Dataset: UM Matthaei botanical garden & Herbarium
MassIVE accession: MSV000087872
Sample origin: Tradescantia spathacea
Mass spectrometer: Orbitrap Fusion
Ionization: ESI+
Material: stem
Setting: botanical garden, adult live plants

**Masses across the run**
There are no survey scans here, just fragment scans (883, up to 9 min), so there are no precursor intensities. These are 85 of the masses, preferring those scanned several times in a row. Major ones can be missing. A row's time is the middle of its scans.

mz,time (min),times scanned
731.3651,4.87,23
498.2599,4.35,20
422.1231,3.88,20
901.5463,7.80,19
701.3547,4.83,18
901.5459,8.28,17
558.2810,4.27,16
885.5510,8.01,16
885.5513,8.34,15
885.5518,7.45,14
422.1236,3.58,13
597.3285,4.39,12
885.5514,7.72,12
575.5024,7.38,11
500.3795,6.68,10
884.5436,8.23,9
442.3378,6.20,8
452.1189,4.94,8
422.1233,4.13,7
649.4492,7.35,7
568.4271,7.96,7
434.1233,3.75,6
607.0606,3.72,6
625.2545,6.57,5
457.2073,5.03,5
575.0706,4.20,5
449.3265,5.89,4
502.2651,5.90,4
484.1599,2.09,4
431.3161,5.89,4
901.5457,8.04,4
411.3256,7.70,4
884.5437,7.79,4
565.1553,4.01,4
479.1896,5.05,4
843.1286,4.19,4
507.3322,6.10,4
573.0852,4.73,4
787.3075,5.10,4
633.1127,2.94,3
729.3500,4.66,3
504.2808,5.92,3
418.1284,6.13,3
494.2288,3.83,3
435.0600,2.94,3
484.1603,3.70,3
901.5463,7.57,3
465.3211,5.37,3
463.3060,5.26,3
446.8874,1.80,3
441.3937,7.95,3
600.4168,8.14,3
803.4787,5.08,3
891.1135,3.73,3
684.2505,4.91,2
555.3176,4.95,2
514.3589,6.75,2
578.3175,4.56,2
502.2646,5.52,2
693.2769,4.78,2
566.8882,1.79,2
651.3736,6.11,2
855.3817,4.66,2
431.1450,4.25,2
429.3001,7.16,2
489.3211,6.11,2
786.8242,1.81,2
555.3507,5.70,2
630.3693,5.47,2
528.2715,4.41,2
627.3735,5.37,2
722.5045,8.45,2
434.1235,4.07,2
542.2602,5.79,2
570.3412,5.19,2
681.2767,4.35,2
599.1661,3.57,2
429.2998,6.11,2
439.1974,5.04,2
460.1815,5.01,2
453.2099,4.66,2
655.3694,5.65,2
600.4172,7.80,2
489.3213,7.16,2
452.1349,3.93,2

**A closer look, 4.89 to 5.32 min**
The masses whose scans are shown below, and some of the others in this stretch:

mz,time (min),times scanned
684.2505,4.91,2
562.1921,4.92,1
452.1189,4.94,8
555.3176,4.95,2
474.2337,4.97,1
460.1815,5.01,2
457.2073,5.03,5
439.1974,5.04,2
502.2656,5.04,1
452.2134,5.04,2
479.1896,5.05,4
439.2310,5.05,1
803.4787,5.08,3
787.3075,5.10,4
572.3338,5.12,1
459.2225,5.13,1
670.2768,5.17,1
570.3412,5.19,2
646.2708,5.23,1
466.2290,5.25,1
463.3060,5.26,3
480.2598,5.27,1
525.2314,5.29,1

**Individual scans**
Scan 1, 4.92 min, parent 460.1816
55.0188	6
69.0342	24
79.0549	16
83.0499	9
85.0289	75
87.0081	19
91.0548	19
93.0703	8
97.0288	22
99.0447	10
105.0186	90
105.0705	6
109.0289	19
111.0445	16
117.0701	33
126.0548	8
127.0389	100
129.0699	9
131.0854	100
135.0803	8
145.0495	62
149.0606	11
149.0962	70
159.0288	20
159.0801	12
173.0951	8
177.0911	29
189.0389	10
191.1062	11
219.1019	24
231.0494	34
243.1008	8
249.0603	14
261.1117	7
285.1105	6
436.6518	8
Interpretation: Likely formula C20H26O11 ([M+NH4]+, ion C20H30NO11+).
Peak assignments: 55.0188 = C3H3O+ | 69.0342 = C4H5O+ | 79.0549 = C6H7+ | 83.0499 = C5H7O+ | 85.0289 = C4H5O2+ | 87.0081 = C3H3O3+ | 91.0548 = C7H7+ | 93.0703 = C7H9+ | 97.0288 = C5H5O2+ | 99.0447 = C5H7O2+ | 105.0186 = C3H5O4+ | 105.0705 = C8H9+ | 109.0289 = C6H5O2+ | 111.0445 = C6H7O2+ | 117.0701 = C9H9+ | 127.0389 = C6H7O3+ | 129.0699 = C10H9+ | 131.0854 = C10H11+ | 135.0803 = C9H11O+ | 145.0495 = C6H9O4+ | 149.0606 = C9H9O2+ | 149.0962 = C10H13O+ | 159.0288 = C6H7O5+ | 159.0801 = C11H11O+ | 177.0911 = C11H13O2+ | 189.0389 = C7H9O6+ | 191.1062 = C12H15O2+ | 219.1019 = C13H15O3+ | 231.0494 = C9H11O7+ | 243.1008 = C15H15O3+ | 249.0603 = C9H13O8+ | 261.1117 = C15H17O4+ (C5H13NO7 lost)

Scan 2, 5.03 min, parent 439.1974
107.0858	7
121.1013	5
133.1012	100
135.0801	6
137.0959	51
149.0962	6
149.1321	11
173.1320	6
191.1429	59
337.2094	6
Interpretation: Ion formula C22H31O9+; adduct and structure open.
Peak assignments: 107.0858 = C8H11+ | 121.1013 = C9H13+ | 133.1012 = C10H13+ | 135.0801 = C9H11O+ | 137.0959 = C9H13O+ | 149.0962 = C10H13O+ | 149.1321 = C11H17+ | 173.1320 = C13H17+ | 191.1429 = C13H19O+

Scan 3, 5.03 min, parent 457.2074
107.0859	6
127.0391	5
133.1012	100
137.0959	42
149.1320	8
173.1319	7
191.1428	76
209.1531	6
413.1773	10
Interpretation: Likely formula C22H32O10 ([M+H]+, ion C22H33O10+). Class: Fatty Acyls.
Peak assignments: 107.0859 = C8H11+ | 127.0391 = C6H7O3+ | 133.1012 = C10H13+ | 137.0959 = C9H13O+ | 149.1320 = C11H17+ | 173.1319 = C13H17+ | 191.1428 = C13H19O+ | 209.1531 = C13H21O2+
Possible structures for C22H32O10 [M+H]+ (probability): 0.19 CC1=CC(=O)CC(C)(C)C1C=CC(C)OC1OC(COC(=O)CC(=O)O)C(O)C(O)C1O (in silico) | 0.81 not listed

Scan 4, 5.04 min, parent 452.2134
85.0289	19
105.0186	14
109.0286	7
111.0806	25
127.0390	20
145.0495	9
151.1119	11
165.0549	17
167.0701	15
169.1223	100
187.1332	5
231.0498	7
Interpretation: Likely formula C19H30O11 ([M+NH4]+, ion C19H34NO11+).
Peak assignments: 85.0289 = C4H5O2+ | 105.0186 = C3H5O4+ | 109.0286 = C6H5O2+ | 111.0806 = C7H11O+ | 127.0390 = C6H7O3+ | 145.0495 = C6H9O4+ | 151.1119 = C10H15O+ | 165.0549 = C9H9O3+ | 167.0701 = C9H11O3+ | 169.1223 = C10H17O2+ | 187.1332 = C10H19O3+ | 231.0498 = C9H11O7+

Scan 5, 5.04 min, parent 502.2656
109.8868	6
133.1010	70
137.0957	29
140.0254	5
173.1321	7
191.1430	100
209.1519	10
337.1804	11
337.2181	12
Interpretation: Likely formula C24H36O10 ([M+NH4]+, ion C24H40NO10+). Class: Fatty Acyls.
Peak assignments: 133.1010 = C10H13+ | 137.0957 = C9H13O+ | 173.1321 = C13H17+ | 191.1430 = C13H19O+ | 337.1804 = C22H25O3+ | 337.2181 = C23H29O2+

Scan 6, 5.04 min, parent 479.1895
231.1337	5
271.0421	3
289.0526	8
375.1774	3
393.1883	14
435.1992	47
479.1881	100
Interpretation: Elutes with scan 3, and together they fit one molecule, C22H32O10, as [M+H]+ there and [M+Na]+ here. That would make the ion C22H32NaO10+.
Peak assignments: 271.0421 = C9H12NaO8+ | 289.0526 = C9H14NaO9+ (C13H18O lost) | 375.1774 = C19H28NaO6+ (C3H4O4 lost) | 393.1883 = C19H30NaO7+ (C3H2O3 lost) | 435.1992 = C21H32NaO8+ (CO2 lost) | 479.1881 = C22H32NaO10+ precursor
Possible structures for C22H32O10 [M+Na]+ (probability): 0.16 CC1=CC(=O)CC(C)(C)C1C=CC(C)OC1OC(COC(=O)CC(=O)O)C(O)C(O)C1O (in silico) | 0.84 not listed

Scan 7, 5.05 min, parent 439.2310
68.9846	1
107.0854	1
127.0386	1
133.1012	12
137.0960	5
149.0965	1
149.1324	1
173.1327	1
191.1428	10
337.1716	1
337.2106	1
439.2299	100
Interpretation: Likely formula C21H36O8 ([M+Na]+, ion C21H36NaO8+).
Peak assignments: 107.0854 = C8H11+ | 127.0386 = C6H7O3+ | 133.1012 = C10H13+ | 137.0960 = C9H13O+ | 149.0965 = C10H13O+ | 149.1324 = C11H17+ | 173.1327 = C13H17+ | 191.1428 = C13H19O+ | 439.2299 = C21H36NaO8+ precursor

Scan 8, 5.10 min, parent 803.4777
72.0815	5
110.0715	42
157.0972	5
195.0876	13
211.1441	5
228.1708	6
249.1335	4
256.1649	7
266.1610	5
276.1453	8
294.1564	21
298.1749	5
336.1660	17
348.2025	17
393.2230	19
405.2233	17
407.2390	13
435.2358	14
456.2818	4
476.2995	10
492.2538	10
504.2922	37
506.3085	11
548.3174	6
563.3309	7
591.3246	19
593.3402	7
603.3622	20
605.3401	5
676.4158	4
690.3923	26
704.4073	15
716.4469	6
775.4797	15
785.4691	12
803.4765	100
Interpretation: Precursor loses H2O to 785.4691. Low-mass fragments fit 72.0815 C4H10N+. No confident formula. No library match.

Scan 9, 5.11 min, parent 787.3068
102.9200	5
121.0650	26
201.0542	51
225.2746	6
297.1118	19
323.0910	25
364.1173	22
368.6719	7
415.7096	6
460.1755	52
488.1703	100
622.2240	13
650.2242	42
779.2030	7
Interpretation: Likely formula C42H46N2O13 ([M+H]+, ion C42H47N2O13+). Class: Lignan glycosides.
Peak assignments: 121.0650 = C8H9O+ | 201.0542 = C12H9O3+ | 297.1118 = C18H17O4+ | 323.0910 = C19H15O5+ | 364.1173 = C21H18NO5+ | 460.1755 = C27H26NO6+ | 488.1703 = C28H26NO7+ | 622.2240 = C40H32NO6+ | 650.2242 = C34H36NO12+ (C8H11NO lost)

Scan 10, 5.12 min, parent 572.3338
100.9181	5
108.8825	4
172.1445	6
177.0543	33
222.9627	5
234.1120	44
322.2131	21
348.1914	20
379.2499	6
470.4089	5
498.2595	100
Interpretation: Low-mass fragments fit 172.1445 C8H18N3O+. Candidate ion formulas, none certain: C31H46N3O7+, score 0.13. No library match.

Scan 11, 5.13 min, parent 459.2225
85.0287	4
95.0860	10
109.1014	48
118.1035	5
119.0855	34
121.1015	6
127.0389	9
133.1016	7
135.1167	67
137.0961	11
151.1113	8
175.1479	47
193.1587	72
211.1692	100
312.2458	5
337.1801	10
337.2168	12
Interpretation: Tentatively CC1=CC(=O)CC(C)(C)C1CCC(C)OC1OC(COC(=O)CC(=O)O)C(O)C(O)C1O or a related isomer (C22H34O10, [M+H]+). Class: Fatty Acyls.
Peak assignments: 85.0287 = C4H5O2+ | 95.0860 = C7H11+ | 109.1014 = C8H13+ | 119.0855 = C9H11+ | 121.1015 = C9H13+ | 127.0389 = C6H7O3+ | 133.1016 = C10H13+ | 135.1167 = C10H15+ | 137.0961 = C9H13O+ | 151.1113 = C10H15O+ | 175.1479 = C13H19+ | 193.1587 = C13H21O+ | 211.1692 = C13H23O2+

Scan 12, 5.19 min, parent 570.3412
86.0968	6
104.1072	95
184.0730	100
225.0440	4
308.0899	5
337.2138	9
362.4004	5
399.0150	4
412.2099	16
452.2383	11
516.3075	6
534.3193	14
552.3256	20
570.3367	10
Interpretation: A weak lead: LPC 18:1;O3, C26H52NO10P, [M+H]+.
Peak assignments: 86.0968 = C5H12N+ | 104.1072 = C5H14NO+ | 184.0730 = C5H15NO4P+ | 308.0899 = C11H19NO7P+ | 337.2138 = C16H34O5P+ | 412.2099 = C17H35NO8P+ (C9H18O2 lost) | 516.3075 = C26H47NO7P+ (3 H2O lost) | 534.3193 = C26H49NO8P+ (2 H2O lost) | 570.3367 = C26H53NO10P+ precursor

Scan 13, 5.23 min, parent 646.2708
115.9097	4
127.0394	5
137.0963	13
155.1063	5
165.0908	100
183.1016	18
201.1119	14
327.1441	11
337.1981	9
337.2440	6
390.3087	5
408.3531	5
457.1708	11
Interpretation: Low-mass fragments fit 137.0963 C9H13O+, 127.0394 C6H7O3+. No confident formula. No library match.

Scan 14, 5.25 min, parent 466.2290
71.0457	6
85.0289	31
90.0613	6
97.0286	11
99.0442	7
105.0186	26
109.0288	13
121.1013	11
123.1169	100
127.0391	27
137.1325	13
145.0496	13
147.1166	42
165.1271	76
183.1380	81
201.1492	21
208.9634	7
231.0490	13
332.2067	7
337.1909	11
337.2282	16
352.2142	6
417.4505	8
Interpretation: Likely formula C20H32O11 ([M+NH4]+, ion C20H36NO11+).
Peak assignments: 85.0289 = C4H5O2+ | 97.0286 = C5H5O2+ | 99.0442 = C5H7O2+ | 105.0186 = C3H5O4+ | 109.0288 = C6H5O2+ | 121.1013 = C9H13+ | 123.1169 = C9H15+ | 127.0391 = C6H7O3+ | 137.1325 = C10H17+ | 145.0496 = C6H9O4+ | 147.1166 = C11H15+ | 165.1271 = C11H17O+ | 183.1380 = C11H19O2+ | 201.1492 = C11H21O3+ | 231.0490 = C9H11O7+ | 332.2067 = C16H30NO6+ (C4H6O5 lost)

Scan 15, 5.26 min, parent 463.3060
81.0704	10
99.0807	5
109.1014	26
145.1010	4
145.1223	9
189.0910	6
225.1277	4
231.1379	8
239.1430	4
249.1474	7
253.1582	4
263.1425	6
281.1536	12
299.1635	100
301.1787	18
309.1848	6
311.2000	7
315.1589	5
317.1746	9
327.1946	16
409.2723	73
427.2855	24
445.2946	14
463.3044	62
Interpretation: Ion formula C27H43O6+; adduct and structure open. Class: Steroids and steroid derivatives.
Peak assignments: 81.0704 = C6H9+ | 99.0807 = C6H11O+ | 109.1014 = C8H13+ | 145.1010 = C11H13+ | 145.1223 = C8H17O2+ | 189.0910 = C12H13O2+ | 225.1277 = C16H17O+ | 231.1379 = C15H19O2+ | 239.1430 = C17H19O+ | 253.1582 = C18H21O+ | 301.1787 = C19H25O3+ (C8H18O3 lost) | 317.1746 = C19H25O4+ (C8H18O2 lost) | 409.2723 = C27H37O3+ (3 H2O lost) | 427.2855 = C27H39O4+ (2 H2O lost) | 445.2946 = C27H41O5+ (H2O lost) | 463.3044 = C27H43O6+ precursor

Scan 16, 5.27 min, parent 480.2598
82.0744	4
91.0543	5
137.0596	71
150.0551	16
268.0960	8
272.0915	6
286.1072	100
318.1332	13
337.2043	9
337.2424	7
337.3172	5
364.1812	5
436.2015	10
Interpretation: Tentative composition C25H38NO8+. This scan alone may not settle the call.

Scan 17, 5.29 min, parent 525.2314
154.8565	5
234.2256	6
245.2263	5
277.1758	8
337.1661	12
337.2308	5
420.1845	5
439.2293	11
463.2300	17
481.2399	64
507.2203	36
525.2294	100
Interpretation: Likely formula C24H38O11 ([M+Na]+, ion C24H38NaO11+).
Peak assignments: 245.2263 = C18H29+ | 337.1661 = C18H25O6+ (C6H13NaO5 lost) | 439.2293 = C21H36NaO8+ (C3H2O3 lost) | 463.2300 = C23H36NaO8+ (CH2O3 lost) | 481.2399 = C23H38NaO9+ (CO2 lost) | 507.2203 = C24H36NaO10+ (H2O lost) | 525.2294 = C24H38NaO11+ precursor

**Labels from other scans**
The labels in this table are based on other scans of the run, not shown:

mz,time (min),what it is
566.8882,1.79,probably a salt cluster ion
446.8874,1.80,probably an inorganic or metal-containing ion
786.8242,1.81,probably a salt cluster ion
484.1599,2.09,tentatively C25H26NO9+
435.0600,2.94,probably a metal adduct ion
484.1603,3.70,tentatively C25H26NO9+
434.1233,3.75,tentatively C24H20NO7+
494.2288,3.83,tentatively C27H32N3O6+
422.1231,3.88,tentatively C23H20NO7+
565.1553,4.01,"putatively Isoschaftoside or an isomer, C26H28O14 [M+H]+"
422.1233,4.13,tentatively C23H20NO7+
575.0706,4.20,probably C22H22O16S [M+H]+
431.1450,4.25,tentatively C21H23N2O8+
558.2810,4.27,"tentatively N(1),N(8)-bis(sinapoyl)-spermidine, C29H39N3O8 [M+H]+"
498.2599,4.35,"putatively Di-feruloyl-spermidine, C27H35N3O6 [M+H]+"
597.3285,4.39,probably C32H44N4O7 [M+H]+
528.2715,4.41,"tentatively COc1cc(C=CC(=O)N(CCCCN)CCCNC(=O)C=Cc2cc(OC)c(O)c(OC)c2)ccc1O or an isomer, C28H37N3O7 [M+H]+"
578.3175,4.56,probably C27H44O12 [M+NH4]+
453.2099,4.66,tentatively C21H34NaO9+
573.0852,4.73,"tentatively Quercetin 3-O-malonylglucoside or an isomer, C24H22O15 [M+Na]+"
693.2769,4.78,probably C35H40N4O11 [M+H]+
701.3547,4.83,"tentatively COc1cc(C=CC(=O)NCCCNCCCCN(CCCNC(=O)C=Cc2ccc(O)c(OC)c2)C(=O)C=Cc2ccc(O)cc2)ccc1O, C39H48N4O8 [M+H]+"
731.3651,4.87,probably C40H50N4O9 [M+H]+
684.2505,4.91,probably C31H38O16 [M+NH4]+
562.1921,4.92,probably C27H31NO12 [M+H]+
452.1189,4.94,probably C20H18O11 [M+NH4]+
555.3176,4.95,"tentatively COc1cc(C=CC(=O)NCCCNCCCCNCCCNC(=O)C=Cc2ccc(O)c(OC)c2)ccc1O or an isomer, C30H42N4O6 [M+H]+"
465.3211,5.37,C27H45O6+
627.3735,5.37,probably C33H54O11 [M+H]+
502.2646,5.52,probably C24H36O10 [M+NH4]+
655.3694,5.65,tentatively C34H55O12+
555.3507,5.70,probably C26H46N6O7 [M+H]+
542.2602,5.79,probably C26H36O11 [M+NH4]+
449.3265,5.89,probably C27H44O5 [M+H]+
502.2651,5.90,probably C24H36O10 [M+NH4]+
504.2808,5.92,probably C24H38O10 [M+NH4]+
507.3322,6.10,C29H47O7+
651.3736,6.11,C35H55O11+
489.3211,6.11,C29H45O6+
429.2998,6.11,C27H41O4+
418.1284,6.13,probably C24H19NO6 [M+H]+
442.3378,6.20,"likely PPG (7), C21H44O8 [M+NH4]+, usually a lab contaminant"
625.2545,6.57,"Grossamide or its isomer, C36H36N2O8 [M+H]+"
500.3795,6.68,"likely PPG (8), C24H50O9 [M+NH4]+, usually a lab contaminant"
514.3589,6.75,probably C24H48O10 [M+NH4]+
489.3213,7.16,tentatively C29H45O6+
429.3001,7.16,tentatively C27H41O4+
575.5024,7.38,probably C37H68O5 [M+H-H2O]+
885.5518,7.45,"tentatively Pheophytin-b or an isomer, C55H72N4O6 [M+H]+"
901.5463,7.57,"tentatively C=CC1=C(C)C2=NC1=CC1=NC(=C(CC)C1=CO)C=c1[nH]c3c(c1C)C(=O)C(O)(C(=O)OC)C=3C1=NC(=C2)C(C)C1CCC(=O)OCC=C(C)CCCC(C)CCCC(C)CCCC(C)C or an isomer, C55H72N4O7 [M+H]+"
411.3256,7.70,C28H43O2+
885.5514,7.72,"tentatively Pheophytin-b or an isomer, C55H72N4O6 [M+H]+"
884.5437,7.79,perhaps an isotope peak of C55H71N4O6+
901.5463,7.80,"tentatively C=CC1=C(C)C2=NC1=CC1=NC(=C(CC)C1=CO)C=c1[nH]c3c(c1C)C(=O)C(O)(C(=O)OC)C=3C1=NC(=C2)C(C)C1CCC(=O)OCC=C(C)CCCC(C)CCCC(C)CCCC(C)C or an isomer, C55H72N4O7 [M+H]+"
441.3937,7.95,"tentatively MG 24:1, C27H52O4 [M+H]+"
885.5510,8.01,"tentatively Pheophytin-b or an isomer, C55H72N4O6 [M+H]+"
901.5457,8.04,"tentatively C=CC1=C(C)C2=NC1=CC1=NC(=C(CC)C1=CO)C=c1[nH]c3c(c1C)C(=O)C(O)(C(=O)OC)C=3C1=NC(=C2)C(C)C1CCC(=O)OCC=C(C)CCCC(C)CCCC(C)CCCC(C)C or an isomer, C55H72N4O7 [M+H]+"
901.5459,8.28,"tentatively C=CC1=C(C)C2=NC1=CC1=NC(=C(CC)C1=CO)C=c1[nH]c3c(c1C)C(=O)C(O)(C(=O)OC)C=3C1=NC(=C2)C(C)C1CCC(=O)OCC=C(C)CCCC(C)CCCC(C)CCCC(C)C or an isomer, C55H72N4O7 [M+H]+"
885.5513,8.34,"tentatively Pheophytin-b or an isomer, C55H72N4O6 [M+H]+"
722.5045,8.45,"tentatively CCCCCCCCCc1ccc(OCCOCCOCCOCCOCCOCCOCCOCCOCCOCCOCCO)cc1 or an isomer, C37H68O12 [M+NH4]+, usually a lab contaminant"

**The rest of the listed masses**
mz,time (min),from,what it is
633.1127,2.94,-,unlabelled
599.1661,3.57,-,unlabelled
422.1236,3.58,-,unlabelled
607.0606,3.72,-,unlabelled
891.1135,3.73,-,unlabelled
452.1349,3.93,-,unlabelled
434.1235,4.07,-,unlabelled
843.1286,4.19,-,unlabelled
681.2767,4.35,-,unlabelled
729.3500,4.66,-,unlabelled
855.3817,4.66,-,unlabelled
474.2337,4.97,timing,probably [M+NH4]+ of the molecule that gives 457.2073 (C22H32O10)
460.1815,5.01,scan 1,probably C20H26O11 [M+NH4]+
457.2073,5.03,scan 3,probably C22H32O10 [M+H]+
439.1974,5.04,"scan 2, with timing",probably [M+H-H2O]+ of the molecule that gives 457.2073 (C22H32O10)
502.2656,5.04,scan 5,probably C24H36O10 [M+NH4]+
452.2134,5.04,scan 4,probably C19H30O11 [M+NH4]+
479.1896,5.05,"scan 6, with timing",probably [M+Na]+ of the molecule that gives 457.2073 (C22H32O10)
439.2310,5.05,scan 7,probably C21H36O8 [M+Na]+
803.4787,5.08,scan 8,unlabelled
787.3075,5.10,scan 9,probably C42H46N2O13 [M+H]+
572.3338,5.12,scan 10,unlabelled
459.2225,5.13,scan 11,"tentatively CC1=CC(=O)CC(C)(C)C1CCC(C)OC1OC(COC(=O)CC(=O)O)C(O)C(O)C1O or an isomer, C22H34O10 [M+H]+"
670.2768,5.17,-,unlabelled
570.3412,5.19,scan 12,"tentatively LPC 18:1;O3, C26H52NO10P [M+H]+"
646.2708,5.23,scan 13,unlabelled
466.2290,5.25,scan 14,probably C20H32O11 [M+NH4]+
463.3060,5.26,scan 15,C27H43O6+
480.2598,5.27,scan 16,tentatively C25H38NO8+
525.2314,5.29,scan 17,probably C24H38O11 [M+Na]+
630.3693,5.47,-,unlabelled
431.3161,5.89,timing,probably [M+H-H2O]+ of the molecule that gives 449.3265 (C27H44O5)
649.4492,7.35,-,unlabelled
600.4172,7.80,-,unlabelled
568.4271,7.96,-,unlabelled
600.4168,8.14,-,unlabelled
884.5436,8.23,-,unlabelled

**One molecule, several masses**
- At 5.03 min, 4 masses probably come from one molecule, C22H32O10: 457.2073 [M+H]+, 479.1896 [M+Na]+, 474.2337 [M+NH4]+ and 439.1974 [M+H-H2O]+.
- At 5.89 min, 2 masses probably come from one molecule, C27H44O5: 449.3265 [M+H]+ and 431.3161 [M+H-H2O]+.